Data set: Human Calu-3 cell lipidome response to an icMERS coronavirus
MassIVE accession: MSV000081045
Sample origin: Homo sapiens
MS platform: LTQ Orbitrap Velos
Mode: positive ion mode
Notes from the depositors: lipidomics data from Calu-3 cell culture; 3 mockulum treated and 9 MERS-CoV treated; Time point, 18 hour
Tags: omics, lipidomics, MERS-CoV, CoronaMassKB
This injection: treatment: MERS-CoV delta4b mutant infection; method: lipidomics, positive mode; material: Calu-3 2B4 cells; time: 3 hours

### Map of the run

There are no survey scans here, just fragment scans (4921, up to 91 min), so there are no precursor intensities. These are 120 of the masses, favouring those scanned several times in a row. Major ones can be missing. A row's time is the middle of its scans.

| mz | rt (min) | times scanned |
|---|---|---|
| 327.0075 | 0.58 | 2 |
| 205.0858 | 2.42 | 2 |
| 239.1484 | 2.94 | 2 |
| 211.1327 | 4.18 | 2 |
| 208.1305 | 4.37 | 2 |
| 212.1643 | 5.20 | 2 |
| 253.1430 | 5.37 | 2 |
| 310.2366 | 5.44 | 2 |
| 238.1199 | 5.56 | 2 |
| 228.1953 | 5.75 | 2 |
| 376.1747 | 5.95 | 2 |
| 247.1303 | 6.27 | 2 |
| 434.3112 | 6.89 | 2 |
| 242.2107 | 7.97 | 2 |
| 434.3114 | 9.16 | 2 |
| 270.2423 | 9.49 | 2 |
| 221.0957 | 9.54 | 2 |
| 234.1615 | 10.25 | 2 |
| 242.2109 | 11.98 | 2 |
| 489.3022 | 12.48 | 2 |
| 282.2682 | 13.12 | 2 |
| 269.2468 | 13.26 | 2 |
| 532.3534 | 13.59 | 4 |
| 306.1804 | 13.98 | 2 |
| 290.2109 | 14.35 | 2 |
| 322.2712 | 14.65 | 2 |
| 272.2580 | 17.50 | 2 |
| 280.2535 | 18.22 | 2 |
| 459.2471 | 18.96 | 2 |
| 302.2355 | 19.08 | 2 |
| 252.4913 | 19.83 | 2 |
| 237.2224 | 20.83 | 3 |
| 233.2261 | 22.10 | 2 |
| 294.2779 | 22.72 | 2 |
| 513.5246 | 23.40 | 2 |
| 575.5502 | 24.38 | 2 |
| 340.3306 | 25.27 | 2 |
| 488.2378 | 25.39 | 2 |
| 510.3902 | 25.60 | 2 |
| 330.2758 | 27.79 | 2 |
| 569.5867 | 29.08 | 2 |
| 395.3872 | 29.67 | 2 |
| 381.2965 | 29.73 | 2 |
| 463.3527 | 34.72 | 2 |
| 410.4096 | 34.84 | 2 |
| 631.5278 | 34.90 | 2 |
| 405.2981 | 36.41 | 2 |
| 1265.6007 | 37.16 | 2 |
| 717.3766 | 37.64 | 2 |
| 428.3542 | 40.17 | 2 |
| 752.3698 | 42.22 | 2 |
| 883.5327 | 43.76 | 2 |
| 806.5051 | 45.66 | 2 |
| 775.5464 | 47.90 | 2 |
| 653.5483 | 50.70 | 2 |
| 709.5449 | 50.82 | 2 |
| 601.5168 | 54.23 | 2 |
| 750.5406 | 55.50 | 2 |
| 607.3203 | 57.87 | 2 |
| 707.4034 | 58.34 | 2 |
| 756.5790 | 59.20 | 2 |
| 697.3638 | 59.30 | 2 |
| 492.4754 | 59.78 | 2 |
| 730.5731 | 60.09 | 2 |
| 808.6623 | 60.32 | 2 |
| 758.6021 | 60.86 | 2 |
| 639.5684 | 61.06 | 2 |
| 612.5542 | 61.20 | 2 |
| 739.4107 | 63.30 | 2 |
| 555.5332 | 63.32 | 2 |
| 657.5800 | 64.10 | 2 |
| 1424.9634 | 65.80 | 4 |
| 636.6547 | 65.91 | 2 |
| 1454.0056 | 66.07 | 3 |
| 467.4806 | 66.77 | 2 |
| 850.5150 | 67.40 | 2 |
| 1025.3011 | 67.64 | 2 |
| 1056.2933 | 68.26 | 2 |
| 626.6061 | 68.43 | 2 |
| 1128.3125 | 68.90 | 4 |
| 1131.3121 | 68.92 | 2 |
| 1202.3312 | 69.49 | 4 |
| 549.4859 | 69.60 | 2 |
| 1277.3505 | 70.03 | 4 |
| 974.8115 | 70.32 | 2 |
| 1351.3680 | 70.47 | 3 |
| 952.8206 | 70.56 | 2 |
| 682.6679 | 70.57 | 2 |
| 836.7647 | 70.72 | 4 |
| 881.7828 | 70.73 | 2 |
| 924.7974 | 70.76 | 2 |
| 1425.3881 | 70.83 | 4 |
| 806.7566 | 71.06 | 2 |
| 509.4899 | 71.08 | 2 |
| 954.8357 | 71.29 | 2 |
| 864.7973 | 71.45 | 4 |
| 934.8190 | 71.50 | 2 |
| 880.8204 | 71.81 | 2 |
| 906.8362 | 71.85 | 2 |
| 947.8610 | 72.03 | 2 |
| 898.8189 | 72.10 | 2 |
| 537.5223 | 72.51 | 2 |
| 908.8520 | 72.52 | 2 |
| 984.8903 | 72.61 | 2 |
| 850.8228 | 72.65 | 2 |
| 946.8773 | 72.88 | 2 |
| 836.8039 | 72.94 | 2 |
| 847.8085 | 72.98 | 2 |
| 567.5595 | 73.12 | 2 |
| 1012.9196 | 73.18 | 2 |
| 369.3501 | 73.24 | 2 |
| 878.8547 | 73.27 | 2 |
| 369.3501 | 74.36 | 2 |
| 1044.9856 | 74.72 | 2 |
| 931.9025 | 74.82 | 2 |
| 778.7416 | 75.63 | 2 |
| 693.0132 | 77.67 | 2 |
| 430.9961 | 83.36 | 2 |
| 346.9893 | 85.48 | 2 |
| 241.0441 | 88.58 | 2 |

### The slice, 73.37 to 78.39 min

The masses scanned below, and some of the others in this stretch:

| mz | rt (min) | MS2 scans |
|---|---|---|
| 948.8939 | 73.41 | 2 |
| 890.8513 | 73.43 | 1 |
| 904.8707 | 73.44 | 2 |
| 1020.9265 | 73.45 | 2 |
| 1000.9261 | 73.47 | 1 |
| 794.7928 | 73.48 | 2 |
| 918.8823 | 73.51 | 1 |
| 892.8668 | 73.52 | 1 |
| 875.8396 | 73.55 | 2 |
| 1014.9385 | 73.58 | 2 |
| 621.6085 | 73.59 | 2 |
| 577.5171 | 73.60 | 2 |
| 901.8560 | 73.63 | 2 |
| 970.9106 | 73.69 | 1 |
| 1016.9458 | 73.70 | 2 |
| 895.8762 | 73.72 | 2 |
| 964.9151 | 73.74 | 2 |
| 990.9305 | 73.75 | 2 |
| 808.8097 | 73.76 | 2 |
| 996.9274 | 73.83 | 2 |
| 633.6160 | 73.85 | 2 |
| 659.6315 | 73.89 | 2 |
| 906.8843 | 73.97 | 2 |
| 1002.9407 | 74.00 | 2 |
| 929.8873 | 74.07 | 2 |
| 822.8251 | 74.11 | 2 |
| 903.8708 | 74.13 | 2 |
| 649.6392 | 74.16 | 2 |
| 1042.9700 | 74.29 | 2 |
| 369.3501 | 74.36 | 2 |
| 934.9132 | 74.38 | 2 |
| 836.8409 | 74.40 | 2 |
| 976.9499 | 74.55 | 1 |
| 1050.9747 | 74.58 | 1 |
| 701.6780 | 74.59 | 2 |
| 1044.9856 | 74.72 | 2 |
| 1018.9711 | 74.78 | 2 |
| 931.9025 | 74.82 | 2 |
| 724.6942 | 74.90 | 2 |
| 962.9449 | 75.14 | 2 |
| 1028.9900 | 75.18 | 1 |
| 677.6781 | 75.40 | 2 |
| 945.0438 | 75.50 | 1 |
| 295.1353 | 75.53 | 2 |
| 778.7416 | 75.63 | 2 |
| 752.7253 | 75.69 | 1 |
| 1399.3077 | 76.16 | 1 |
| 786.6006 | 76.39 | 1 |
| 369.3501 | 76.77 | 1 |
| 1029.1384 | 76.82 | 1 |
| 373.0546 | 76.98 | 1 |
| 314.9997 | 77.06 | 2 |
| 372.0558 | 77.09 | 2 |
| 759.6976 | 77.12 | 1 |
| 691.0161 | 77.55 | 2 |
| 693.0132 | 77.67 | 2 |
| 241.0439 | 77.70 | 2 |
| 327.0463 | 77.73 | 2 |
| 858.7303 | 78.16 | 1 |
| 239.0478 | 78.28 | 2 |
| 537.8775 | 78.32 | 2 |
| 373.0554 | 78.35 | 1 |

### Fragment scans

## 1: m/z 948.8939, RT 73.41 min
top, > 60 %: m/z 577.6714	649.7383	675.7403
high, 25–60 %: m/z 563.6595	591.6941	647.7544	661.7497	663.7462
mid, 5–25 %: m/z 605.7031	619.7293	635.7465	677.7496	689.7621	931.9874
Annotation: Tentative composition C60H118NO6+.

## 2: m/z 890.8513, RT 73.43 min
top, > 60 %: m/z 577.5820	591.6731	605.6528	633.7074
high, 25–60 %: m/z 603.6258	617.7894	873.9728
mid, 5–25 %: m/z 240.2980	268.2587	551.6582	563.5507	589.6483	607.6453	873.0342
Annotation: Tentative composition C57H112NO5+. This scan alone may not settle the call.

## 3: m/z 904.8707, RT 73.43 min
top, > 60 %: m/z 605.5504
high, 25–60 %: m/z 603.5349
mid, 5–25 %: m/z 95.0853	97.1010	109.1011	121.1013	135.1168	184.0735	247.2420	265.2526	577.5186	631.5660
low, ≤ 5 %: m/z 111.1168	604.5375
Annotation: Tentative composition C58H114NO5+. This scan alone may not settle the call. (p = 0.70).
Peak assignments:
95.0853 = C7H11+
97.1010 = C7H13+
109.1011 = C8H13+
111.1168 = C8H15+
121.1013 = C9H13+
135.1168 = C10H15+
247.2420 = C18H31+
265.2526 = C18H33O+
577.5186 = C37H69O4+
605.5504 = C39H73O4+

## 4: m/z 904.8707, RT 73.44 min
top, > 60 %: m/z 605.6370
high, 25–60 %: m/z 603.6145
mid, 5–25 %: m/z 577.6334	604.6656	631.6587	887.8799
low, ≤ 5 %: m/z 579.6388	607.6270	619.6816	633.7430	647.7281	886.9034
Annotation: Tentative composition C58H114NO5+. This scan alone may not settle the call.

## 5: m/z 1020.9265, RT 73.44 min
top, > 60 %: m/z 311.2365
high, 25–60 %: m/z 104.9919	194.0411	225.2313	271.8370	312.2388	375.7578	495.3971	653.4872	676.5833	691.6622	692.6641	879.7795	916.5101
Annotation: Tentative composition C67H122NO5+. This scan alone may not settle the call.

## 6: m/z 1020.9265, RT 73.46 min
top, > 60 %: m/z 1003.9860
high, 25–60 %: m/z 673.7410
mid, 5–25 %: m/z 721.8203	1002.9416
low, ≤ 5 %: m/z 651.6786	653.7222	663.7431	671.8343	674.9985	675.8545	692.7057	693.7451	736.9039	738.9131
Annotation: Tentative composition C67H122NO5+. This scan alone may not settle the call.

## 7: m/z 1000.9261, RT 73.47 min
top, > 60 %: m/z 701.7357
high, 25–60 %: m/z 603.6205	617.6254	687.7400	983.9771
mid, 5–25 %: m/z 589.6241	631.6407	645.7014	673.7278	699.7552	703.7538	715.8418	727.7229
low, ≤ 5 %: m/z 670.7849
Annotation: Tentative composition C64H122NO6+. This scan alone may not settle the call.

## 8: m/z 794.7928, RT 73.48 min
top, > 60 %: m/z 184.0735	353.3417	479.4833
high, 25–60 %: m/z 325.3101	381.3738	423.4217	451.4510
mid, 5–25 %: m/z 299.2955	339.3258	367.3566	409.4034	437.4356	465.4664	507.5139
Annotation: No annotation.

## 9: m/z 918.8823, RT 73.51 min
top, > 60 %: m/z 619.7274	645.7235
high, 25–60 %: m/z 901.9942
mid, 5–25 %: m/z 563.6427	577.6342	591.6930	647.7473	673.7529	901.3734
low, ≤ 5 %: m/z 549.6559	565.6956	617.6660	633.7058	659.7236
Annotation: Tentative composition C59H116NO5+. This scan alone may not settle the call.

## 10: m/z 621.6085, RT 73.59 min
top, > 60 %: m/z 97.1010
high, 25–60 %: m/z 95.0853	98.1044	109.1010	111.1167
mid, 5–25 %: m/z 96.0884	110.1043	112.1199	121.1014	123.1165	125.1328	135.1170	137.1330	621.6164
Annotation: Low-mass fragments fit 137.1330 C10H17+, 135.1170 C10H15+, 125.1328 C9H17+, 123.1165 C9H15+, 121.1014 C9H13+, 111.1167 C8H15+, 109.1010 C8H13+, 97.1010 C7H13+, 95.0853 C7H11+. Ranked ion formulas (unconfirmed): C43H77N2+, score 0.13.

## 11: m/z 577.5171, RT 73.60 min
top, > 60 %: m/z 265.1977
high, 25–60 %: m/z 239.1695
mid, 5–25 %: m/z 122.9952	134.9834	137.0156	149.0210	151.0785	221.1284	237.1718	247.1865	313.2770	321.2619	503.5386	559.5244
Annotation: Tentative composition C37H69O4+. This scan alone may not settle the call.

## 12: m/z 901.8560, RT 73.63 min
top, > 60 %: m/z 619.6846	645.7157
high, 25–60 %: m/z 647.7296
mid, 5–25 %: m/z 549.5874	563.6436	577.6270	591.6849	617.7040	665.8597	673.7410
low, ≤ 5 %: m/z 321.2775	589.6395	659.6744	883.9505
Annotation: The ion is C59H113O5+. This scan alone may not settle the call.

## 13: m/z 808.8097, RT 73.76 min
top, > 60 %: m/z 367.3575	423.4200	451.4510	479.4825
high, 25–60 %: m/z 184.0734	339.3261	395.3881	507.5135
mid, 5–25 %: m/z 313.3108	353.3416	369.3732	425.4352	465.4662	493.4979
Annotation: No annotation.

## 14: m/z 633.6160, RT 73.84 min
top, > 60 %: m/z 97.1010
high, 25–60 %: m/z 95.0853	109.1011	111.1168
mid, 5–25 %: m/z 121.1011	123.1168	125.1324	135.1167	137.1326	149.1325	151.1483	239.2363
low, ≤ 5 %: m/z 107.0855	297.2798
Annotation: Ranked ion formulas (unconfirmed): C42H81O3+, score 0.88. The first would be C42H80O3 as [M+H]+. If C42H81O3+: fragments: 239.2363 C16H31O+, 151.1483 C11H19+, 149.1325 C11H17+, 137.1326 C10H17+, 135.1167 C10H15+, 125.1324 C9H17+, 123.1168 C9H15+, 121.1011 C9H13+, 111.1168 C8H15+, 109.1011 C8H13+, 107.0855 C8H11+, 97.1010 C7H13+, 95.0853 C7H11+.

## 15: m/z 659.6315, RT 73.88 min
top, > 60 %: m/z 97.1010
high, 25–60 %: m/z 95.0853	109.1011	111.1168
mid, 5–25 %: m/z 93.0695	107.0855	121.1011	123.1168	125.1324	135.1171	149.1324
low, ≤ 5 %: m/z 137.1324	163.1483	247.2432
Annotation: Ranked ion formulas (unconfirmed): C44H83O3+, score 0.86. If C44H83O3+: peaks explained: 163.1483 C12H19+, 149.1324 C11H17+, 137.1324 C10H17+, 135.1171 C10H15+, 125.1324 C9H17+, 123.1168 C9H15+, 121.1011 C9H13+, 111.1168 C8H15+, 109.1011 C8H13+, 107.0855 C8H11+, 97.1010 C7H13+, 95.0853 C7H11+, 93.0695 C7H9+.

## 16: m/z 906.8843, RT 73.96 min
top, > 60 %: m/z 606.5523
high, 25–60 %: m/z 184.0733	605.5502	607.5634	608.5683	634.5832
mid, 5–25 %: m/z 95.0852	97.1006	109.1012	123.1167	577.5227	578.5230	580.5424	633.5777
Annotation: Low-mass fragments fit 123.1167 C9H15+, 109.1012 C8H13+, 97.1006 C7H13+, 95.0852 C7H11+.

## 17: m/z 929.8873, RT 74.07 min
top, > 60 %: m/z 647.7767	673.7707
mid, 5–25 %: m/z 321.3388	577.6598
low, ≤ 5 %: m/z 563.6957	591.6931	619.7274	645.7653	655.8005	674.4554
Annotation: Tentative composition C61H117O5+. This scan alone may not settle the call.

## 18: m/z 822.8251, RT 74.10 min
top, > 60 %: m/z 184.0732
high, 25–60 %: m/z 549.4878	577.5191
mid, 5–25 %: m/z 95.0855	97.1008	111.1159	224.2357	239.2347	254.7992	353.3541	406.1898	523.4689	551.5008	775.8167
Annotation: Low-mass fragments fit 97.1008 C7H13+, 95.0855 C7H11+.

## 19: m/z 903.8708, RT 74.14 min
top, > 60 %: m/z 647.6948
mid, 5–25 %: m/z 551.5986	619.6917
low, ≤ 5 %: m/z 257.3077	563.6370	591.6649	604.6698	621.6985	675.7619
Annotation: Tentative composition C59H115O5+. This scan alone may not settle the call.

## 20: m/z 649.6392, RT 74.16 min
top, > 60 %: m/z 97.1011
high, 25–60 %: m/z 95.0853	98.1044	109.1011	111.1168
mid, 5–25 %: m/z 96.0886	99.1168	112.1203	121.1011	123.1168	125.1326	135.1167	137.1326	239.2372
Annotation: Low-mass fragments fit 137.1326 C10H17+, 135.1167 C10H15+, 125.1326 C9H17+, 123.1168 C9H15+, 121.1011 C9H13+, 111.1168 C8H15+, 109.1011 C8H13+, 99.1168 C7H15+, 97.1011 C7H13+, 95.0853 C7H11+. Ranked ion formulas (unconfirmed): C45H81N2+, score 0.12.

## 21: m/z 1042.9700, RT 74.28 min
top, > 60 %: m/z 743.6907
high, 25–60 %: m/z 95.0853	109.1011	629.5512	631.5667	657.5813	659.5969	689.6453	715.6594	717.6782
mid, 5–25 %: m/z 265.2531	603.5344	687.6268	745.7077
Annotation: Tentative composition C67H128NO6+.
Peak assignments:
95.0853 = C7H11+
109.1011 = C8H13+
265.2531 = C18H33O+
603.5344 = C39H71O4+
629.5512 = C41H73O4+
631.5667 = C41H75O4+
657.5813 = C43H77O4+
659.5969 = C43H79O4+
687.6268 = C45H83O4+
689.6453 = C45H85O4+
715.6594 = C47H87O4+
717.6782 = C47H89O4+
743.6907 = C49H91O4+
745.7077 = C49H93O4+

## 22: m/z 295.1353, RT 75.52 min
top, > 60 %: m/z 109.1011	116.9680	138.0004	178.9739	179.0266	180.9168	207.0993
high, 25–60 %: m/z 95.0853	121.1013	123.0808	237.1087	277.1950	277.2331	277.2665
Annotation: Low-mass fragments fit 123.0808 C8H11O+, 121.1013 C9H13+, 109.1011 C8H13+, 95.0853 C7H11+.

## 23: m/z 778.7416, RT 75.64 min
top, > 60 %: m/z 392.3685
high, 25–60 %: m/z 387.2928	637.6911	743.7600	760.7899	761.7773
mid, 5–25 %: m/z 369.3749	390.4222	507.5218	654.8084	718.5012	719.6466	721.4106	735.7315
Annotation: Tentative composition C53H96NO2+.

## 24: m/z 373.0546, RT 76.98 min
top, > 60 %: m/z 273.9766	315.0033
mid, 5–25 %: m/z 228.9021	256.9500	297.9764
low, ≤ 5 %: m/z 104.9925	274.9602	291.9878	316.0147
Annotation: Likely inorganic or metal-containing ion. (p = 0.80)

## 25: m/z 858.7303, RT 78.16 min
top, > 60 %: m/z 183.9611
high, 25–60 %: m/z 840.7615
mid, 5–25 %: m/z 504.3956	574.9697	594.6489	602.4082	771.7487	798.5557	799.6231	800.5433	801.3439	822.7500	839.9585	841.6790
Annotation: Tentative composition C50H101NO7P+. Another ion of the same compound would help confirm this. Much of the strong signal is not assigned to this ion.

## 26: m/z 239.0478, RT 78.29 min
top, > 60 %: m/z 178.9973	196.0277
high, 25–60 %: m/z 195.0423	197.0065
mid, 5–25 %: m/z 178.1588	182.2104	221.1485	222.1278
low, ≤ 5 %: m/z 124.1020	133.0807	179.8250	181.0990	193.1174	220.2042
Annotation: Likely inorganic or metal-containing ion. This scan alone may not settle the call. (p = 0.78)

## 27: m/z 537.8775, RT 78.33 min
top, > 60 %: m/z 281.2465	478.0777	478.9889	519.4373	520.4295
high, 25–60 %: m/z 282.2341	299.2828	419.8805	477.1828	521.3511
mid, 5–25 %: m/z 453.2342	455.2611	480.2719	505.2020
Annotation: Likely inorganic or metal-containing ion. This scan alone may not settle the call. (p = 0.78)

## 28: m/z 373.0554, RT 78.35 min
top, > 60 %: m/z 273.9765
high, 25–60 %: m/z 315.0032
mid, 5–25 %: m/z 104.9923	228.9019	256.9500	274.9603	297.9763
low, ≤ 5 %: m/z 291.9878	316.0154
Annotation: Likely inorganic or metal-containing ion. (p = 0.80)

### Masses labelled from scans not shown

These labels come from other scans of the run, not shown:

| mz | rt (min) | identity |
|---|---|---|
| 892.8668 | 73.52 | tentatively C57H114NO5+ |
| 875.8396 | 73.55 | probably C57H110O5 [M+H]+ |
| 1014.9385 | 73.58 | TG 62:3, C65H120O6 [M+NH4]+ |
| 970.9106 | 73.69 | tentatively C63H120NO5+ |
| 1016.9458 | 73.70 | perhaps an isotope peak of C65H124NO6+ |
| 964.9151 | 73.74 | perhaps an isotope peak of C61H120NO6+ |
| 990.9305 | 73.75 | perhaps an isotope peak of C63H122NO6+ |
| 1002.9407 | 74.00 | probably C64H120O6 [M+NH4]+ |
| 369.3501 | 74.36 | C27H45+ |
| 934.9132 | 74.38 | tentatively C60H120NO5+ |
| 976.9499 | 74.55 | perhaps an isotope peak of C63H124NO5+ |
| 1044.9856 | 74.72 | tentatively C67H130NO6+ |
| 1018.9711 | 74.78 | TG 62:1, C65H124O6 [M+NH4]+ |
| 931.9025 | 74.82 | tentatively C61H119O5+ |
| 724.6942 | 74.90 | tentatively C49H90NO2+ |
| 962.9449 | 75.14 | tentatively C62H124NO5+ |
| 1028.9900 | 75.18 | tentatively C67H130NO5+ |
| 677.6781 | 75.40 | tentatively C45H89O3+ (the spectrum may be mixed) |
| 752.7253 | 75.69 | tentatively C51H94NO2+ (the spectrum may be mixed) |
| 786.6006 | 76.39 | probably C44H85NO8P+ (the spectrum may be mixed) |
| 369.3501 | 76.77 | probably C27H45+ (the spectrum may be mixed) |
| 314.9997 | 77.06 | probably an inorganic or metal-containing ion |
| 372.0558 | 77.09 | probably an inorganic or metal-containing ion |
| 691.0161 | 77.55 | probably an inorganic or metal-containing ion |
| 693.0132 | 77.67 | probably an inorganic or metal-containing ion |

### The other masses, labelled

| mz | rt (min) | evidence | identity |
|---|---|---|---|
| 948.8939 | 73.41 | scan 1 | tentatively C60H118NO6+ |
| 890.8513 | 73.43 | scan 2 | tentatively C57H112NO5+ |
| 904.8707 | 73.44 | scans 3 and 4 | tentatively C58H114NO5+ |
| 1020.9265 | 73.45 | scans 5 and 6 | tentatively C67H122NO5+ |
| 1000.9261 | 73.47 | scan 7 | tentatively C64H122NO6+ |
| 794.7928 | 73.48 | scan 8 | no label |
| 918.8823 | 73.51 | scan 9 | tentatively C59H116NO5+ |
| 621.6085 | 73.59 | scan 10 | no label |
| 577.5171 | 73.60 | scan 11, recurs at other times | tentatively C37H69O4+ (perhaps background, or a peak's tail) |
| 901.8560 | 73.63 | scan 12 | probably C59H113O5+ |
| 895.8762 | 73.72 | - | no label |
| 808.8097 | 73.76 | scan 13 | no label |
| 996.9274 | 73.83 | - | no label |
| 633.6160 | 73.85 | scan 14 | no label |
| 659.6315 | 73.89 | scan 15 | no label |
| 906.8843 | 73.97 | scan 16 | no label |
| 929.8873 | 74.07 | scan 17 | tentatively C61H117O5+ |
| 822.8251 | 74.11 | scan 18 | no label |
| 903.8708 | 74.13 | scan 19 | tentatively C59H115O5+ |
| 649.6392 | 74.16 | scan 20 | no label |
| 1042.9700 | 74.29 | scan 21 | tentatively C67H128NO6+ |
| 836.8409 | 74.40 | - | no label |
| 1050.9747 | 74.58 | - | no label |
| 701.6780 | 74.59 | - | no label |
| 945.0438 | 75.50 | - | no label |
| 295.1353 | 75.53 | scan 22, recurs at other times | no label (perhaps background, or a peak's tail) |
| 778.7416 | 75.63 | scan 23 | tentatively C53H96NO2+ |
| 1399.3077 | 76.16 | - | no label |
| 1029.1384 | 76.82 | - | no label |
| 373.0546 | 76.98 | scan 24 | probably an inorganic or metal-containing ion |
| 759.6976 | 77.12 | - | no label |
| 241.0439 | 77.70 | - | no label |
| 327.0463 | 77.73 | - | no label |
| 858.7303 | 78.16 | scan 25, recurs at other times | tentatively C50H101NO7P+ (the spectrum may be mixed) (perhaps background, or a peak's tail) |
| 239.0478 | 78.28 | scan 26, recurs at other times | probably an inorganic or metal-containing ion (perhaps background, or a peak's tail) |
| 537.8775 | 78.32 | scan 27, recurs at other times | probably an inorganic or metal-containing ion (perhaps background, or a peak's tail) |
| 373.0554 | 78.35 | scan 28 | probably an inorganic or metal-containing ion |